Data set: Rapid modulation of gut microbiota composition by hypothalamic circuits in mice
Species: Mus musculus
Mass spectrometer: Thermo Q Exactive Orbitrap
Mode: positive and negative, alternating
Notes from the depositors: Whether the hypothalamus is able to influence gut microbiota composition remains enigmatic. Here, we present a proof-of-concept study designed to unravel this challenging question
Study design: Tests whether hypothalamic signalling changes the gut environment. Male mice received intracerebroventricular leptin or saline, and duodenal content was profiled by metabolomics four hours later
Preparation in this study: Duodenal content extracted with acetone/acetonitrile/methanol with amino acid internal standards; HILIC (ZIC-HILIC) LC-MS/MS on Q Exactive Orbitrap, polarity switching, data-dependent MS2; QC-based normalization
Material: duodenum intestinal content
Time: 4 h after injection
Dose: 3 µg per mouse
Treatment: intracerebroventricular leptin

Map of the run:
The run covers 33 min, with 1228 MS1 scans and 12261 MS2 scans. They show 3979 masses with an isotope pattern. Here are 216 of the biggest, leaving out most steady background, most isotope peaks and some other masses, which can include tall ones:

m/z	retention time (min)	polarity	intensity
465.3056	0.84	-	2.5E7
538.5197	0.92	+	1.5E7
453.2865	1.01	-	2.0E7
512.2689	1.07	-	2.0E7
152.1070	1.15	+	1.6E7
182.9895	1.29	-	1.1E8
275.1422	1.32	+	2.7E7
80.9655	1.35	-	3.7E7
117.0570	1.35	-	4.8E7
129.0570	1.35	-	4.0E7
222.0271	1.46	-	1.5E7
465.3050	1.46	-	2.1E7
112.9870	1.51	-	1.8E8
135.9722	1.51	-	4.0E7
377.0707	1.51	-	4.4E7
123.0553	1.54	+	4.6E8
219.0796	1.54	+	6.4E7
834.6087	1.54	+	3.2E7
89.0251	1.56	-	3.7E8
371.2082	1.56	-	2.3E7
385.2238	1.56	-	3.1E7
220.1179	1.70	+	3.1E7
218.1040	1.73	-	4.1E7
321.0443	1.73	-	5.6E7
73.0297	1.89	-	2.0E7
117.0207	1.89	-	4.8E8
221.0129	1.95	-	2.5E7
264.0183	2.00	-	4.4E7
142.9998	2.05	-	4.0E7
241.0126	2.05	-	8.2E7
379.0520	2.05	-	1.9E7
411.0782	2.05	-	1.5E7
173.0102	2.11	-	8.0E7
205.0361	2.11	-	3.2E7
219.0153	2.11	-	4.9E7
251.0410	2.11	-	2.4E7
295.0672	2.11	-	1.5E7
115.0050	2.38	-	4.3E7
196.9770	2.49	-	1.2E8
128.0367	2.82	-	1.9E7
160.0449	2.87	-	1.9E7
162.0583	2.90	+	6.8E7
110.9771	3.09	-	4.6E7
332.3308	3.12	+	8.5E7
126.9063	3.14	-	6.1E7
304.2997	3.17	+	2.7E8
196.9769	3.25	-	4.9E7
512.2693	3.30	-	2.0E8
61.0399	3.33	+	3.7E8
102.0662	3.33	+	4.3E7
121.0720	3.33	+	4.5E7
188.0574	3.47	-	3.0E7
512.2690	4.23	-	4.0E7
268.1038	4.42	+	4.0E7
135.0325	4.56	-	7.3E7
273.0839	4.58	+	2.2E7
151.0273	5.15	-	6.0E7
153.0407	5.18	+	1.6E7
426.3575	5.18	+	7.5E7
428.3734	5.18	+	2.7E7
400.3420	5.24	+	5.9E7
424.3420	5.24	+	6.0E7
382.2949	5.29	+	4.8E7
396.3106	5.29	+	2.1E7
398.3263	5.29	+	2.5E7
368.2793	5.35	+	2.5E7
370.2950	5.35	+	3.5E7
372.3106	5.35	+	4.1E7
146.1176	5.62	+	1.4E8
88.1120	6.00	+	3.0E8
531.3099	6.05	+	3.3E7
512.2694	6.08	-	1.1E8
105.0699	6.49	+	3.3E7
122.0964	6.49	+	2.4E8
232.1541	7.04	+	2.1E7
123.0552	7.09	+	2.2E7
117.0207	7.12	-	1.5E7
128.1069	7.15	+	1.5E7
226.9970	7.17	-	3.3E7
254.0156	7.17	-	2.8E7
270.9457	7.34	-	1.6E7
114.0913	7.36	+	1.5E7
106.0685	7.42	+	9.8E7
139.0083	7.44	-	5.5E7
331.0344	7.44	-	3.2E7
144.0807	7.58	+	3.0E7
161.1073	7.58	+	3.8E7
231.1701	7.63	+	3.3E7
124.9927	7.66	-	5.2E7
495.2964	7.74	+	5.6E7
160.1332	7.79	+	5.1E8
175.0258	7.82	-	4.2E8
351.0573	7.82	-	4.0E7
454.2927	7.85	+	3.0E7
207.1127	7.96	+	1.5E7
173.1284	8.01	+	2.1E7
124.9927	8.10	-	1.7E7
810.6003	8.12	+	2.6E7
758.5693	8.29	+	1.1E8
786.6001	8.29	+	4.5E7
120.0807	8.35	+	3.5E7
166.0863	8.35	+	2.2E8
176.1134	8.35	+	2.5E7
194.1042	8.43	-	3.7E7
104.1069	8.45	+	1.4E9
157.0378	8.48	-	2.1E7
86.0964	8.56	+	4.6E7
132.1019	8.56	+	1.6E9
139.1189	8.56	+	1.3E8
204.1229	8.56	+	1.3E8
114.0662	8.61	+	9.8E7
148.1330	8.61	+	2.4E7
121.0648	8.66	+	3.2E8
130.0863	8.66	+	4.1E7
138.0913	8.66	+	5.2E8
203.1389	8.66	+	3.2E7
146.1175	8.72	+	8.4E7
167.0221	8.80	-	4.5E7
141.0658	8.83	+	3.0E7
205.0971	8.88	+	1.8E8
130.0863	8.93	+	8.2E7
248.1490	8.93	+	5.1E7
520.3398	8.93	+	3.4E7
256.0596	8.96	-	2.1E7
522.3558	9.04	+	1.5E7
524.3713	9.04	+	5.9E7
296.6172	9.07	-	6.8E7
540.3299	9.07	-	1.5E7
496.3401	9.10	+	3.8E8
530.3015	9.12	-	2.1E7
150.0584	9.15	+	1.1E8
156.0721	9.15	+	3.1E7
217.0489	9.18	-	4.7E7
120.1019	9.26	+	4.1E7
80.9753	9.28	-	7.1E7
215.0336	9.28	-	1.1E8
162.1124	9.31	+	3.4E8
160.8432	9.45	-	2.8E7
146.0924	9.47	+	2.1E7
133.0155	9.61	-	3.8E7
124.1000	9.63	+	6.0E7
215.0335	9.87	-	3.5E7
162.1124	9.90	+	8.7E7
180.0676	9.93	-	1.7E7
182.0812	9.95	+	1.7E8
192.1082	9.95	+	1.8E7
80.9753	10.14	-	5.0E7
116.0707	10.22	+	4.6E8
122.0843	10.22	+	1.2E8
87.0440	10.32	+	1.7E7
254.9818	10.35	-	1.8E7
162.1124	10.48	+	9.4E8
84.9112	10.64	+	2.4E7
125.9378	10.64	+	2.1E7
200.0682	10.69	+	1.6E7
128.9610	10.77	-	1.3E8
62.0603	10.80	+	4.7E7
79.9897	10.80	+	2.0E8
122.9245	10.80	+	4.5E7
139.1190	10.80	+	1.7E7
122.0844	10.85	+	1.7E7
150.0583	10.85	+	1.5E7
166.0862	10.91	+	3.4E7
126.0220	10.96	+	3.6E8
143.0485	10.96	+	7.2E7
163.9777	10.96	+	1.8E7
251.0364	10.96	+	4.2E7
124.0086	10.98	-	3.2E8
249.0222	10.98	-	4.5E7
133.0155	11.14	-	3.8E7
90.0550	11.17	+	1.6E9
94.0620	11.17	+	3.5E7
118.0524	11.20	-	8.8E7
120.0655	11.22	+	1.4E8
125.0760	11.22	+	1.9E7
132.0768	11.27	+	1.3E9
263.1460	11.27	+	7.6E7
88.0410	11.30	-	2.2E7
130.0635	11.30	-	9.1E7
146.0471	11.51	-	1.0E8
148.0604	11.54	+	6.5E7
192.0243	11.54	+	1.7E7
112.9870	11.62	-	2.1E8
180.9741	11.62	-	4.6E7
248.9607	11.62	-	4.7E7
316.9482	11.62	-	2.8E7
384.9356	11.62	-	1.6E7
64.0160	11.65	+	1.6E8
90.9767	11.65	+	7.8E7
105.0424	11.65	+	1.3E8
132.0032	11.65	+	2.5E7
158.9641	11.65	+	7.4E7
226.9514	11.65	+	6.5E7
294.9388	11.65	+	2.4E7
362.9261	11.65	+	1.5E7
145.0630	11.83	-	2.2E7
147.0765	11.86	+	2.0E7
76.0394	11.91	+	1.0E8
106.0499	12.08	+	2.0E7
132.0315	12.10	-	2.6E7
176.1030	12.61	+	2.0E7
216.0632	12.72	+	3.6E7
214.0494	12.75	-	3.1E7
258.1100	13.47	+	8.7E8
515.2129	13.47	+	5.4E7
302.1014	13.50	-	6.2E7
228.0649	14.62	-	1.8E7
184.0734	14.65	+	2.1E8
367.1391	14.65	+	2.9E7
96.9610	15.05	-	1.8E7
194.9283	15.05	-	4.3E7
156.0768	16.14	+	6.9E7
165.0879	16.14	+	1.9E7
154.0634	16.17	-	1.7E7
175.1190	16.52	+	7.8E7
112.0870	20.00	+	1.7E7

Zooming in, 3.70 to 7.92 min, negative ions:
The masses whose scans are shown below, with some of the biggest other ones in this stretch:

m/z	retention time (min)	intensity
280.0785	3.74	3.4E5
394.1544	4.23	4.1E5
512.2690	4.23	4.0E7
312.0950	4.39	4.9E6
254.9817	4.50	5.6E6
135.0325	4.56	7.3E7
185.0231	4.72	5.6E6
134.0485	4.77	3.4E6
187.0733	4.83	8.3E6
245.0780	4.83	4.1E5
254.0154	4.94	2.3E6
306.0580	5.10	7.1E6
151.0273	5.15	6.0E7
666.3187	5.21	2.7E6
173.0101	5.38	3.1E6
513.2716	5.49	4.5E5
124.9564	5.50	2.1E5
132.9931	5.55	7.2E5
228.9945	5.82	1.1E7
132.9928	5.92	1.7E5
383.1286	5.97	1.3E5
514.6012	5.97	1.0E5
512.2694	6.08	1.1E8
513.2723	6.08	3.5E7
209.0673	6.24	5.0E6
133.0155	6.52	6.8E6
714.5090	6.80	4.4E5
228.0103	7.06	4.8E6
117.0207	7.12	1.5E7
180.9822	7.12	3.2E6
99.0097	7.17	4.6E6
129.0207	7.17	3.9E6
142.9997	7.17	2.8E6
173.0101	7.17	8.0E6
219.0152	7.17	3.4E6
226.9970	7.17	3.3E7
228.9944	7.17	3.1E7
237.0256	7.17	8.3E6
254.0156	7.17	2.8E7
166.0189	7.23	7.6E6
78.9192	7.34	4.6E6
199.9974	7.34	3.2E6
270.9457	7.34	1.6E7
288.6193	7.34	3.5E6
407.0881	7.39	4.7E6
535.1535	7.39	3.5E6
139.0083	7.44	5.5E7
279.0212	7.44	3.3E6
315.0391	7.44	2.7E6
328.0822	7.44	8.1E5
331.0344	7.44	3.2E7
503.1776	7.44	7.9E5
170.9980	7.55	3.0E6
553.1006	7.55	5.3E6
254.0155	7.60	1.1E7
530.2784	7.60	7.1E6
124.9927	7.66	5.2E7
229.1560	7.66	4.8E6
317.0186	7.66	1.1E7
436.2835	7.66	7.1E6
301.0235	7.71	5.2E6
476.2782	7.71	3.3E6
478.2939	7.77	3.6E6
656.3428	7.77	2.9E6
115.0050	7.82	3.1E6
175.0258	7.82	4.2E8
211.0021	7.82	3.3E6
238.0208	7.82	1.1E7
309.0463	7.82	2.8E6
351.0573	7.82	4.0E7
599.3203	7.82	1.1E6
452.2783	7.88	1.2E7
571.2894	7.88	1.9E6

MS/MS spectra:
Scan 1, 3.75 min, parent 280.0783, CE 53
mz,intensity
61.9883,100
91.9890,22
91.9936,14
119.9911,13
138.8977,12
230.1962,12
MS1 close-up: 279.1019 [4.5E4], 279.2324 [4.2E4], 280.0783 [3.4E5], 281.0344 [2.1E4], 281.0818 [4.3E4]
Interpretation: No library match. Tentative formulas, best first: C8H14N3O8-, score 0.22.

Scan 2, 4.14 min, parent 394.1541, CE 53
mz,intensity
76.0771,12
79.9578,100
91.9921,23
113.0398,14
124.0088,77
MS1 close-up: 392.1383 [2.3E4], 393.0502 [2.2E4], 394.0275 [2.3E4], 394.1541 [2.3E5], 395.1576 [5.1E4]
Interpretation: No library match. No confident formula. Small ions: 113.0398 C9H5-, 76.0771 C3H10NO-.

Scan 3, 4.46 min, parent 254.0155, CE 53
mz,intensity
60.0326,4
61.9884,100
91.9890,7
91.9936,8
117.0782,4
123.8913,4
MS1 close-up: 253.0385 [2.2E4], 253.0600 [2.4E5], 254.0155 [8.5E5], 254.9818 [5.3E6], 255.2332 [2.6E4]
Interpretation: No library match. Tentative formulas, best first: C7H12NO5S2-, score 0.11.

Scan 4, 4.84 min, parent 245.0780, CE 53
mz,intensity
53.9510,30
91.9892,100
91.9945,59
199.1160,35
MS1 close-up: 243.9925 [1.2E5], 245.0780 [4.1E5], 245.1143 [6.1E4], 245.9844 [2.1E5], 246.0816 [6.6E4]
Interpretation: Tentative composition C9H13N2O6-. This ion alone may not settle the call. Some main peaks are unassigned, so the spectrum may be mixed.

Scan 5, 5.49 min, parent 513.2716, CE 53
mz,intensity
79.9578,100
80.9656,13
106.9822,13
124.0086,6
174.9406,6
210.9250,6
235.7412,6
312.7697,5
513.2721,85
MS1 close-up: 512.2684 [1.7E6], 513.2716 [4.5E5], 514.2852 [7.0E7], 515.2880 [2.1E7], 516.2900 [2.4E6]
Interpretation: Likely formula C26H43NO7S ([M-H]-, ion C26H42NO7S-). What was isolated is the M+1 isotope of that ion.

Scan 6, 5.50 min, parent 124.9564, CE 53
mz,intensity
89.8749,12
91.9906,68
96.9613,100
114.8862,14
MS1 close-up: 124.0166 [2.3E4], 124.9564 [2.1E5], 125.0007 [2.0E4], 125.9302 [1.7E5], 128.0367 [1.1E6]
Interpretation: Likely inorganic or metal-containing ion.

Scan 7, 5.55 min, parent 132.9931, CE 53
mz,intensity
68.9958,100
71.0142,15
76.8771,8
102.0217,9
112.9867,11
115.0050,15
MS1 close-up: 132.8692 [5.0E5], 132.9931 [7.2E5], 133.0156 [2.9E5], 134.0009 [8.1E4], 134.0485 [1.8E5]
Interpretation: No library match. No confident formula. Small ions: 71.0142 C3H3O2-. The spectrum may be mixed.

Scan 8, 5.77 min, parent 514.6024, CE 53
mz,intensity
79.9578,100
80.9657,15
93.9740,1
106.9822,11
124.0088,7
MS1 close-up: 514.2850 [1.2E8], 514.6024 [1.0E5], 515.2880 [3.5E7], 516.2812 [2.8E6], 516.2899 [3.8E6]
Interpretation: Likely inorganic or metal-containing ion. The spectrum may be mixed.

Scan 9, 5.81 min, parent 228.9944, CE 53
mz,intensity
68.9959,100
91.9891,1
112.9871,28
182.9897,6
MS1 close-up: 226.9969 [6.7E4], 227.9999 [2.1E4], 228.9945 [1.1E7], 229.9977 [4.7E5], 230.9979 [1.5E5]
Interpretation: Tentative composition C4H3F6O4-.

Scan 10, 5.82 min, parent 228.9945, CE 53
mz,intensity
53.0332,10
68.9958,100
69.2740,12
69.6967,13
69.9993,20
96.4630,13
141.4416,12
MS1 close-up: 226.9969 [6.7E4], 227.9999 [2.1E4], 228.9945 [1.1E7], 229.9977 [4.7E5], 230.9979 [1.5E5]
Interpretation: Composition C4H3F6O4-; not identified further. Likely class: Organooxygen compounds. This scan alone may not settle the call.

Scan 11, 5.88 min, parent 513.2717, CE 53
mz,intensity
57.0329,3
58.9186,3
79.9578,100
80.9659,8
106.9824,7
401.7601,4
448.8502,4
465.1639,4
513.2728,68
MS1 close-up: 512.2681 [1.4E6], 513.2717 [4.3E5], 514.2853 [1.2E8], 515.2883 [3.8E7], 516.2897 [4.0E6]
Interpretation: Likely formula C26H43NO7S ([M-H]-, ion C26H42NO7S-). What was isolated is the M+1 isotope of that ion.

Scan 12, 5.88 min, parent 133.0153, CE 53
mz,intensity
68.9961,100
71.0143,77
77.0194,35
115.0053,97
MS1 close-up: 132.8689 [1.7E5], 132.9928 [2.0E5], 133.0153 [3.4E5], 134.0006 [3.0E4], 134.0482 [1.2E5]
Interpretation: Tentative composition C5HN4O-. This scan alone may not settle the call. Some main peaks are unassigned, so the spectrum may be mixed. The spectrum may be mixed.

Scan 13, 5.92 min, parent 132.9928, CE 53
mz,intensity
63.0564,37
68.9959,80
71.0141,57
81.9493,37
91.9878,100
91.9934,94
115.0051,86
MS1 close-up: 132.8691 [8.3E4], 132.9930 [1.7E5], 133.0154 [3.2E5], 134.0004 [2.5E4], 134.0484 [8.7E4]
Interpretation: Tentative composition C7HO3-. This scan alone may not settle the call. Some main peaks are unassigned, so the spectrum may be mixed. The spectrum may be mixed.

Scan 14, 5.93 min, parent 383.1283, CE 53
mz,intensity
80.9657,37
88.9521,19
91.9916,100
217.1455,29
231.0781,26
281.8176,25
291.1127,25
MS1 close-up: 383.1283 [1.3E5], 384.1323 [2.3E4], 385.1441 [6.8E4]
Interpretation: Tentative composition C17H23N2O6S-. This scan alone may not settle the call.

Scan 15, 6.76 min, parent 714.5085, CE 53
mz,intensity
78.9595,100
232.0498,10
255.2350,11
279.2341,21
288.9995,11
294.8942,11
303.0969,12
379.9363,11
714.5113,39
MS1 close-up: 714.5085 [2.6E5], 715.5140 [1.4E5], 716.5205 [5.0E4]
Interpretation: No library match. Tentative formulas, best first: C39H73NO8P-, score 0.80. The first would be C39H74NO8P as [M-H]-.

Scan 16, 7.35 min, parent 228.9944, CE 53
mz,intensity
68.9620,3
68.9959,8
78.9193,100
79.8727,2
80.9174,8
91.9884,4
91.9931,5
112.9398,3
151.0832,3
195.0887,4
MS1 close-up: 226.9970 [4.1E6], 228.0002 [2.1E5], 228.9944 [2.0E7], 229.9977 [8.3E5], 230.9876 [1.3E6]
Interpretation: Tentative composition C4H3F6O4-. This scan alone may not settle the call. Some main peaks are unassigned, so the spectrum may be mixed.

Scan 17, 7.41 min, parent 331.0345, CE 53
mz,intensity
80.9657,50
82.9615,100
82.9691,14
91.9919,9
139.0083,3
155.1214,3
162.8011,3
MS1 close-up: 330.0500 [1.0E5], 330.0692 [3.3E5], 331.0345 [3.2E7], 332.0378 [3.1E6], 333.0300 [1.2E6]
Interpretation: Likely inorganic or metal-containing ion.

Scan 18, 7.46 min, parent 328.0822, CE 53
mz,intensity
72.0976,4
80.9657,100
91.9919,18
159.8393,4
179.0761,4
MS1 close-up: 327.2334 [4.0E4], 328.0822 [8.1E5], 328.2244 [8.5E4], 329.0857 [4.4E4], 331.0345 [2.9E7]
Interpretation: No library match. Tentative formulas, best first: C15H16F2NO3S-, score 0.09.

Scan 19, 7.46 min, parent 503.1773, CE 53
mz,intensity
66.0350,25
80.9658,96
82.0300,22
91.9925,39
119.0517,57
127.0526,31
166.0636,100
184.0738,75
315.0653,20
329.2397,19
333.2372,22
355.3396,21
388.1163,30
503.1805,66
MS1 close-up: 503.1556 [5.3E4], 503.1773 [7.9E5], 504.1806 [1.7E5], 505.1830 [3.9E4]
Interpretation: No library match. No confident formula. Small ions: 82.0300 C4H4NO-, 66.0350 C4H4N-.

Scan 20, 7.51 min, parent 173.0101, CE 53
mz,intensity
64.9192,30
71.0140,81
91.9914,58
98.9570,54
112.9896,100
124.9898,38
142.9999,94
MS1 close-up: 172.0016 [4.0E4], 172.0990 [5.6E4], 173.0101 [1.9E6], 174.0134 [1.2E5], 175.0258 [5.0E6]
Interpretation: Composition C6H5O6-; not identified further.

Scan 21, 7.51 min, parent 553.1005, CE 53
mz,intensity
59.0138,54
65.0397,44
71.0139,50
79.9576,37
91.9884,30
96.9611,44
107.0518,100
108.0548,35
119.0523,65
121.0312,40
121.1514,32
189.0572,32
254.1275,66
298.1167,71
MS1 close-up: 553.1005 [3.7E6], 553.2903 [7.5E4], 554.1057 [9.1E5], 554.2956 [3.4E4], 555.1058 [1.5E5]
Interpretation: Tentative composition C24H25O13S-.

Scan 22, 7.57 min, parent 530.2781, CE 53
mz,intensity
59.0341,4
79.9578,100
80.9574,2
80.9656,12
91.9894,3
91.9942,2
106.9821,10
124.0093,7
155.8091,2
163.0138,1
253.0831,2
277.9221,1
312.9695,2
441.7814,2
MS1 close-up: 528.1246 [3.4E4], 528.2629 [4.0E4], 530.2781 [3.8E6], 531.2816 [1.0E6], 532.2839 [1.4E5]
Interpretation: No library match. Tentative formulas, best first: C26H44NO8S-, score 0.13.

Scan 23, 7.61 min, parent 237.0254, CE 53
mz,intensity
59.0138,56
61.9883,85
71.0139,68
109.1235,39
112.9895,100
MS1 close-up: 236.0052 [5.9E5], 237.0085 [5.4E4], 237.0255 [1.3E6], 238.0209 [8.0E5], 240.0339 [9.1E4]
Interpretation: Tentative composition C7H9O9-. This ion alone may not settle the call.

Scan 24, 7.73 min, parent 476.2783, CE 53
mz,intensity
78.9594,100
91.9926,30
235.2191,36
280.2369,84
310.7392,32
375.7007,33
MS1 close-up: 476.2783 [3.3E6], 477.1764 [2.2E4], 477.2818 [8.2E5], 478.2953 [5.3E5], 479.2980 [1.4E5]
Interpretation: Composition C23H43NO7P-; not identified further. This scan alone may not settle the call.

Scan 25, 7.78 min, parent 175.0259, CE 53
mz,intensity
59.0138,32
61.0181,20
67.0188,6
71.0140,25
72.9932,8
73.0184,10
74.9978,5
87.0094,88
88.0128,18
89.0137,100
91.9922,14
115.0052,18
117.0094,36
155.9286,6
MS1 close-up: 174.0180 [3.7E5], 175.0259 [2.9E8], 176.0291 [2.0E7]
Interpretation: Peaks explained: 87.0094 C3H3O3-, 72.9932 C2HO3-, 71.0140 C3H3O2-, 67.0188 C4H3O-, 59.0138 C2H3O2-. Tentative composition C6H7O6-. Some main peaks are unassigned, so the spectrum may be mixed.

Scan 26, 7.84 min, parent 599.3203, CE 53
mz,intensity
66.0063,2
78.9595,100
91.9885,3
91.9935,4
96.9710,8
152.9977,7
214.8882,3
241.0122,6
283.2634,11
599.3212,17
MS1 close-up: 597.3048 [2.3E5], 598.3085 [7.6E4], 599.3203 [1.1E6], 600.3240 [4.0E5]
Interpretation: Lipid: LPI 18:0 (C27H53O12P, [M-H]-). Branching and the place of the chain on the backbone are not determined.

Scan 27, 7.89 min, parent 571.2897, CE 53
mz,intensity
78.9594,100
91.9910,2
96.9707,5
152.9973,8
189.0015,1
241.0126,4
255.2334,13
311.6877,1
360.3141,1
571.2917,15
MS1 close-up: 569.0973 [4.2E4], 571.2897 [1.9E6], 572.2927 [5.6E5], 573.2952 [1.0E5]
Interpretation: Assigned product ions: 255.2334 C16H31O2-, 241.0126 C6H10O8P-, 96.9707 H2O4P-, 78.9594 O3P-. LPI 16:0, C25H49O12P, [M-H]-; lysophosphatidylinositol by its class-specific fragments. The spectrum gives chain length, not branching or attachment site.

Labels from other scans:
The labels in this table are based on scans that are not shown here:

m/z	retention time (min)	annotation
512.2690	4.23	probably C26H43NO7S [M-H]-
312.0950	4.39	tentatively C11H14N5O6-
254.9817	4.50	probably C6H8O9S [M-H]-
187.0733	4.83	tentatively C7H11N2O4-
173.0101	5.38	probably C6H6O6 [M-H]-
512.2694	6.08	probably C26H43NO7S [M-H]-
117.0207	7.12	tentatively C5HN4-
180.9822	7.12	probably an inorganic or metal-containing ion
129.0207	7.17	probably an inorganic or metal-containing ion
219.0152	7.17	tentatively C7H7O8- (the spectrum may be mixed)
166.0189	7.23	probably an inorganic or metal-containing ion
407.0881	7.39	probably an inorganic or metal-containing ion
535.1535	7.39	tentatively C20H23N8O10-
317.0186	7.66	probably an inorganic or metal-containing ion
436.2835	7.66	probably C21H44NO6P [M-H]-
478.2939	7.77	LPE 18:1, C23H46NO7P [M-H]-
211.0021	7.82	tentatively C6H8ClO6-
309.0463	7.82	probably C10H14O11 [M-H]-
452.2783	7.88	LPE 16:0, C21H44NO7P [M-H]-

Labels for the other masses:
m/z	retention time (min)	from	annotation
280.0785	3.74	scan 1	not assigned
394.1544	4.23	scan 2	not assigned
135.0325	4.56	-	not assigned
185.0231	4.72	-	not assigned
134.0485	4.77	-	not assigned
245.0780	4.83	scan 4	tentatively C9H13N2O6- (the spectrum may be mixed)
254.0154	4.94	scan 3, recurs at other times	not assigned (perhaps background, or a peak's tail)
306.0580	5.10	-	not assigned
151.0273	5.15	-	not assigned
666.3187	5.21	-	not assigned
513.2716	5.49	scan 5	perhaps an isotope peak of C26H42NO7S-
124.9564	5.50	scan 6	probably an inorganic or metal-containing ion
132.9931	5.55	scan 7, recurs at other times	not assigned (perhaps background, or a peak's tail)
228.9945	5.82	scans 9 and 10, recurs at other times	tentatively C4H3F6O4- (perhaps background, or a peak's tail)
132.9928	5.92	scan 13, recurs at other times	tentatively C7HO3- (the spectrum may be mixed) (perhaps background, or a peak's tail)
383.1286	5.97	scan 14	tentatively C17H23N2O6S-
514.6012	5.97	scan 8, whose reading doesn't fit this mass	not assigned
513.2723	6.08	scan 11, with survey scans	probably an isotope peak of 512.2694
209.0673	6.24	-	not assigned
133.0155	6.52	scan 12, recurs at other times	tentatively C5HN4O- (the spectrum may be mixed) (perhaps background, or a peak's tail)
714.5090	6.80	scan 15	not assigned
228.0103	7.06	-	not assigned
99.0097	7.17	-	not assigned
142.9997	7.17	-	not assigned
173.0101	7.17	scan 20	probably C6H5O6-
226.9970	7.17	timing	probably [M+Cl]- of the molecule that gives 237.0256 (tentatively C6H8O7)
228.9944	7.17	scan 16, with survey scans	probably an isotope peak of 226.9970, and not the ion that its scan alone suggests
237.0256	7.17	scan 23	tentatively C7H9O9-, which with 226.9970 and 254.0156 fits [M+HCOO]- of C6H8O7
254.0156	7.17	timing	probably [M+NO3]- of the molecule that gives 237.0256 (tentatively C6H8O7)
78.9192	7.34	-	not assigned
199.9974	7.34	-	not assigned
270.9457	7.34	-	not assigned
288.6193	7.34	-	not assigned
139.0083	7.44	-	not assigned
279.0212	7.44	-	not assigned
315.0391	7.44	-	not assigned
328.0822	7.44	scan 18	not assigned
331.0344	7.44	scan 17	probably an inorganic or metal-containing ion
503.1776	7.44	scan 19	not assigned
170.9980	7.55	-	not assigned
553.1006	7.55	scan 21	tentatively C24H25O13S-
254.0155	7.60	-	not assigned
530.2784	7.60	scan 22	not assigned
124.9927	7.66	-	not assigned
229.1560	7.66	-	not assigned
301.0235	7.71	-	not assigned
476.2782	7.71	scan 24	probably C23H43NO7P-
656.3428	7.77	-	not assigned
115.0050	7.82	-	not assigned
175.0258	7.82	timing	probably [M-H]- of the molecule that gives 211.0021 (tentatively C6H8O6)
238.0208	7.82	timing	probably [M+NO3]- of the molecule that gives 211.0021 (tentatively C6H8O6)
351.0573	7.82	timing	probably [2M-H]- of the molecule that gives 211.0021 (tentatively C6H8O6)
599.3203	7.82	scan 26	LPI 18:0, C27H53O12P [M-H]-
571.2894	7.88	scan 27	LPI 16:0, C25H49O12P [M-H]-

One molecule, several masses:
- At 7.17 min, 3 masses probably come from one molecule, C6H8O7: 237.0256 [M+HCOO]-, 226.9970 [M+Cl]- and 254.0156 [M+NO3]-.
- At 7.82 min, 4 masses probably come from one molecule, C6H8O6: 211.0021 [M+Cl]-, 175.0258 [M-H]-, 238.0208 [M+NO3]- and 351.0573 [2M-H]-.